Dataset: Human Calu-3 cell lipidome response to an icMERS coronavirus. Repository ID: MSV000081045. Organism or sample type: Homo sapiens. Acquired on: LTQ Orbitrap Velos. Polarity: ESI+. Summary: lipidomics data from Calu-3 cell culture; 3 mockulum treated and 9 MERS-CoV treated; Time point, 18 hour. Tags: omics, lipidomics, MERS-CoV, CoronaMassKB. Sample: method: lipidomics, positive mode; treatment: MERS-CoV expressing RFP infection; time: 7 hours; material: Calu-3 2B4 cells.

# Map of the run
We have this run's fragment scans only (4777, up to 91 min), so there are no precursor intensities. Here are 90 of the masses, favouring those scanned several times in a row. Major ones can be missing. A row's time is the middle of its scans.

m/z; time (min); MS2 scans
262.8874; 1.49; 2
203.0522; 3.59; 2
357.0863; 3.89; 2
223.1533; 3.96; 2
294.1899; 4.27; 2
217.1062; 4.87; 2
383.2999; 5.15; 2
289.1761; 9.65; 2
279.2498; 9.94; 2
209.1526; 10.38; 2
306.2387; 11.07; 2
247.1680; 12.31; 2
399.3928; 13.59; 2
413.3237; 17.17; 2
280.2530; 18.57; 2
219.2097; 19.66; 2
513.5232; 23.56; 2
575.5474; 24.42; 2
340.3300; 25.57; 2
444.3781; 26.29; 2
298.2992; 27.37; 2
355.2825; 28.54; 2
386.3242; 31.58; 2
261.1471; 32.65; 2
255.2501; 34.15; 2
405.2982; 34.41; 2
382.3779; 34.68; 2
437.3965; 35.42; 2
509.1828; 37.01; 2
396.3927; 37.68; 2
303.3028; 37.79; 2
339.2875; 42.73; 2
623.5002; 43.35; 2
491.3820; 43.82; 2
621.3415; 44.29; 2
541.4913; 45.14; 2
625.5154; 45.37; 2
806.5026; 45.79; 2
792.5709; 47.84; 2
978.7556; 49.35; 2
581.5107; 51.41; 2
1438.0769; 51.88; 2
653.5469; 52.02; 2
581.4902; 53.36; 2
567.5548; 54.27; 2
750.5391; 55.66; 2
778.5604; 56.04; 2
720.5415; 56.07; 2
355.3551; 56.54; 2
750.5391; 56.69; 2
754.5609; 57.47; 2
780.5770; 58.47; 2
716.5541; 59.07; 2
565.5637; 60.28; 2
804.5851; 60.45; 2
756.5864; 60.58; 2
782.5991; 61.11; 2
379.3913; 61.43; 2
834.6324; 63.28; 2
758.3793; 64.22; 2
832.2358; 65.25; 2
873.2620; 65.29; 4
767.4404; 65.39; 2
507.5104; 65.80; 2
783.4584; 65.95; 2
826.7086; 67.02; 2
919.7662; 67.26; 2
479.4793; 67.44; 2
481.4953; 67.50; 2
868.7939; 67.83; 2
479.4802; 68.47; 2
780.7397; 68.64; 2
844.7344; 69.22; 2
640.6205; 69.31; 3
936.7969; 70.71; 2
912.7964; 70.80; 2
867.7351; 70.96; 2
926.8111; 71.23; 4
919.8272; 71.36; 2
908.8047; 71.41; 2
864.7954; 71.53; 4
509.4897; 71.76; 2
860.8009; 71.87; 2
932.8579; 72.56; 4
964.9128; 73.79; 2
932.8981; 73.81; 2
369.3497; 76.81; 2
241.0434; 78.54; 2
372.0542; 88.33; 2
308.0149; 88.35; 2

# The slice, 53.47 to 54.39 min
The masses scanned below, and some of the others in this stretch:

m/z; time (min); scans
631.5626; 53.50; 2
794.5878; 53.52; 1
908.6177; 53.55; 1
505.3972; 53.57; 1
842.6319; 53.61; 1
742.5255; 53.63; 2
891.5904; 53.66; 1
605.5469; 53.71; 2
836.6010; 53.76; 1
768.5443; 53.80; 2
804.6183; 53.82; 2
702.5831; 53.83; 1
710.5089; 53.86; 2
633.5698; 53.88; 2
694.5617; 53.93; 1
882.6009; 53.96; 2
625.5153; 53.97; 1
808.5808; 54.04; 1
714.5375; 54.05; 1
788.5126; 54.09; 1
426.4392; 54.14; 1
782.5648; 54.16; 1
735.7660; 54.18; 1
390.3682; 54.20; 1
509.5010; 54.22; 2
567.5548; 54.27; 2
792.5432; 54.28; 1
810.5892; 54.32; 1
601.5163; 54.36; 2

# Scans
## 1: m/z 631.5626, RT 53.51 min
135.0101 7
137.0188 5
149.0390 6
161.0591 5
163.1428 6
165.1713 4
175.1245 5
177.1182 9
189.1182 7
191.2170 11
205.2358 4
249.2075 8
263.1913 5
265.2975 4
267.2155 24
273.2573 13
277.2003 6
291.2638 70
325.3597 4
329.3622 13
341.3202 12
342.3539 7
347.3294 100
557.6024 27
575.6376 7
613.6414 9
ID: Ion formula probably C41H75O4+.

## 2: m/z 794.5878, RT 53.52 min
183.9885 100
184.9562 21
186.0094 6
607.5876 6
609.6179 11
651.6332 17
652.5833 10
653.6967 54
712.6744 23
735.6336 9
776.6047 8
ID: Ion formula probably C42H85NO10P+. A better scan would help confirm this.

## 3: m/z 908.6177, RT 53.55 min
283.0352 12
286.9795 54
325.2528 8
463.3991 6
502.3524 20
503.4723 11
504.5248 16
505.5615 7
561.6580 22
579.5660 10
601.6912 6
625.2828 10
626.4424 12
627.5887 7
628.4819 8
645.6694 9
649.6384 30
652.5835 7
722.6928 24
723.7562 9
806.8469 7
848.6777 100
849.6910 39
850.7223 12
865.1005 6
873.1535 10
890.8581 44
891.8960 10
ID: Ion formula probably C47H91NO13P+.

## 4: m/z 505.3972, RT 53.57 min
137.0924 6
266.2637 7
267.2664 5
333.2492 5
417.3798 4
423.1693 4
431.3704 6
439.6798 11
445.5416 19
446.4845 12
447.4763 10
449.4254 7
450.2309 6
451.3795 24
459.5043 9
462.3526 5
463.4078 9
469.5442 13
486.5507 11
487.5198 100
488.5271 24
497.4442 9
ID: Ion formula probably C30H53N2O4+. A better scan would help confirm this.

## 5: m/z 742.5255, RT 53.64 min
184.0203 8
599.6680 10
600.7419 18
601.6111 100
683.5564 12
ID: Composition C41H75NO8P+; not identified further. What was isolated is the M+2 isotope of that ion.

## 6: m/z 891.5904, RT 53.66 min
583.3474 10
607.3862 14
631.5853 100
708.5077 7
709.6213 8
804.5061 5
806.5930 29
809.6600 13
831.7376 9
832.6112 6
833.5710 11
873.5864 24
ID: Ion formula probably C47H88O13P+. This ion alone may not settle the call. Confidence 0.63.
Fragment ions: 873.5864 C47H86O12P+ (loss of H2O); 631.5853 C38H79O6+; 583.3474 C31H51O10+

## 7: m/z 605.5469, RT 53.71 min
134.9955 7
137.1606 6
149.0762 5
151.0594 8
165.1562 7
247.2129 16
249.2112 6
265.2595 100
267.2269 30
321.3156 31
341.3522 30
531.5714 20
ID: Ion formula probably C39H73O4+.

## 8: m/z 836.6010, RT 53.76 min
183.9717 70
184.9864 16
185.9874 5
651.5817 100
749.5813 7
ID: Tentatively the lipid PC 40:6 (C48H84NO8P, [M+H]+). What was isolated is the M+2 isotope of that ion. Confidence 0.53.

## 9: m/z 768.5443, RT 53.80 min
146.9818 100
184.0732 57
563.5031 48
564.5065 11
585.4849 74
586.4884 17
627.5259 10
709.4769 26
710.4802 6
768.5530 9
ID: Ion formula probably C41H80NNaO8P+. Confidence 0.74. Class: Glycerophospholipids.
Fragment ions: 768.5530 precursor; 709.4769 C38H71NaO8P+ (loss of C3H9N); 563.5031 C36H67O4+; 146.9818 C2H5NaO4P+

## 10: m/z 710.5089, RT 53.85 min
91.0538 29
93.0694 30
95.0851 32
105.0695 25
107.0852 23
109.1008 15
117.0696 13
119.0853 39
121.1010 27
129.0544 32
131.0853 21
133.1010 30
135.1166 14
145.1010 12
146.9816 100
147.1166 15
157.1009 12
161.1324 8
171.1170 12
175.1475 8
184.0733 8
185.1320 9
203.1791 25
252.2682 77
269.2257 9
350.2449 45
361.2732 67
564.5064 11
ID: Composition C40H73NO7P+; not identified further. Confidence 1.00. Class: Glycerophospholipids.
Fragment ions: 361.2732 C23H37O3+; 350.2449 C17H37NO4P+; 269.2257 C20H29+; 252.2682 C17H34N+; 203.1791 C15H23+; 185.1320 C14H17+; 184.0733 C5H15NO4P+; 175.1475 C13H19+; 171.1170 C13H15+; 161.1324 C12H17+; 157.1009 C12H13+; 147.1166 C11H15+; 145.1010 C11H13+; 135.1166 C10H15+; 133.1010 C10H13+; 131.0853 C10H11+; 129.0544 C6H9O3+; 121.1010 C9H13+; 119.0853 C9H11+; 117.0696 C9H9+; 109.1008 C8H13+; 107.0852 C8H11+; 105.0695 C8H9+; 95.0851 C7H11+; 93.0694 C7H9+; 91.0538 C7H7+

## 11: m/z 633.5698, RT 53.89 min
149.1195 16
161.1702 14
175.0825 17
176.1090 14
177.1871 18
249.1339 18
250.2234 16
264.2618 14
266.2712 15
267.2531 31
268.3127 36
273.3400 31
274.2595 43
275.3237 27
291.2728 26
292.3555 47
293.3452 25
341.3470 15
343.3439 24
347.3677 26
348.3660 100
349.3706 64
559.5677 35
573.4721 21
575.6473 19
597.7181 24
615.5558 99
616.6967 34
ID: Ion formula probably C41H75O4+. What was isolated is the M+2 isotope of that ion.

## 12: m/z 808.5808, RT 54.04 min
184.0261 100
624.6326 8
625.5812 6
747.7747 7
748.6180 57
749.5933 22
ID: Ion formula probably C46H83NO8P+. Much of the strong signal is not assigned to this ion.

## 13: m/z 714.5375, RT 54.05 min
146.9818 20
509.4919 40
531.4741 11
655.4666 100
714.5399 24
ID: Probably PC O-30:0, C38H78NO7P, as [M+Na]+. Confidence 0.89.
Fragment ions: 714.5399 precursor; 655.4666 C35H69NaO7P+ (loss of C3H9N); 531.4741 C33H64NaO3+; 509.4919 C33H65O3+; 146.9818 C2H5NaO4P+

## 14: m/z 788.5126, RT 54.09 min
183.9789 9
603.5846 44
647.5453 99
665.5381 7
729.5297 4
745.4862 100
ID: Ion formula probably C43H76NNaO8P+. A better scan would help confirm this.

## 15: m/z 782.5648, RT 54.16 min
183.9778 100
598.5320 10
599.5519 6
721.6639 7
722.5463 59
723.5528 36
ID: Ion formula probably C44H81NO8P+. A better scan would help confirm this. Confidence 0.77.
Fragment ions: 723.5528 C42H78NO6P+•; 722.5463 C42H77NO6P+ (loss of C2H4O2); 599.5519 C37H76O3P+

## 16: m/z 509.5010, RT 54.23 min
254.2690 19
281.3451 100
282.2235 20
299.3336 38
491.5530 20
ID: Composition C32H65N2O2+; not identified further. A better scan would help confirm this. Much of the strong signal is not assigned to this ion.

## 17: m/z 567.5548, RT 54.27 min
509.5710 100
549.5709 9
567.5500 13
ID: Reads as inorganic or metal-containing ion. Confidence 0.65.

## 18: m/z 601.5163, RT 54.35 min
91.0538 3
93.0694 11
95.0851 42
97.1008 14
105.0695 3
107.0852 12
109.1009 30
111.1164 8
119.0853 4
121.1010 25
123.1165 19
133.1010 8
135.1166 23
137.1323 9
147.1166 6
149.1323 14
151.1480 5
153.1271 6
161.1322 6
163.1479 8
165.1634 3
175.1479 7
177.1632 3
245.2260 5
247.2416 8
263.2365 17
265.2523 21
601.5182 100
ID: Ion C39H69O4+, likely [M+H-H2O]+ of C39H70O5; structure open. Confidence 0.84.
Fragment ions: 601.5182 precursor; 265.2523 C18H33O+; 263.2365 C18H31O+; 247.2416 C18H31+; 245.2260 C18H29+; 177.1632 C13H21+; 175.1479 C13H19+; 165.1634 C12H21+; 163.1479 C12H19+; 161.1322 C12H17+; 153.1271 C10H17O+; 151.1480 C11H19+; 149.1323 C11H17+; 147.1166 C11H15+; 137.1323 C10H17+; 135.1166 C10H15+; 133.1010 C10H13+; 123.1165 C9H15+; 121.1010 C9H13+; 119.0853 C9H11+; 111.1164 C8H15+; 109.1009 C8H13+; 107.0852 C8H11+; 105.0695 C8H9+; 97.1008 C7H13+; 95.0851 C7H11+; 93.0694 C7H9+; 91.0538 C7H7+

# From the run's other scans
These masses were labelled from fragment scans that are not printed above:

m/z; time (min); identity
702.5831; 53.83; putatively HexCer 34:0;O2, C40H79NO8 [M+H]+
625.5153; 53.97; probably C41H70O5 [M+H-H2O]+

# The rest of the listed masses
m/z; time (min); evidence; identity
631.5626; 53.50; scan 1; tentatively C41H75O4+
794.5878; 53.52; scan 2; tentatively C42H85NO10P+
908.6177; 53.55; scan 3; tentatively C47H91NO13P+
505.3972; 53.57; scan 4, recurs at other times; tentatively C30H53N2O4+ (perhaps background, or a peak's tail)
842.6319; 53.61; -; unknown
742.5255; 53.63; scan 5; perhaps an isotope peak of C41H75NO8P+
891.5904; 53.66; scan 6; tentatively C47H88O13P+
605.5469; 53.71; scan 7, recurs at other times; tentatively C39H73O4+ (perhaps background, or a peak's tail)
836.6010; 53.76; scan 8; perhaps an isotope peak of C48H85NO8P+
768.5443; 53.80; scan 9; tentatively C41H80NNaO8P+
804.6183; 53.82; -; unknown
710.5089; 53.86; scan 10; C40H73NO7P+
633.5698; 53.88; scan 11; perhaps an isotope peak of C41H75O4+
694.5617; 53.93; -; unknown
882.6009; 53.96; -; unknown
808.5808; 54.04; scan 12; tentatively C46H83NO8P+ (the spectrum may be mixed)
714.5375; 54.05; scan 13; likely PC O-30:0, C38H78NO7P [M+Na]+
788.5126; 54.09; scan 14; tentatively C43H76NNaO8P+
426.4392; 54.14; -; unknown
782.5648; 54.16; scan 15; tentatively C44H81NO8P+
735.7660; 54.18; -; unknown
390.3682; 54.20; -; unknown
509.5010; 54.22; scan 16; probably C32H65N2O2+ (the spectrum may be mixed)
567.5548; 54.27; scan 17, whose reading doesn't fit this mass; unknown
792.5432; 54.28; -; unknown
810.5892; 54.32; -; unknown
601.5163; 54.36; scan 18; probably C39H70O5 [M+H-H2O]+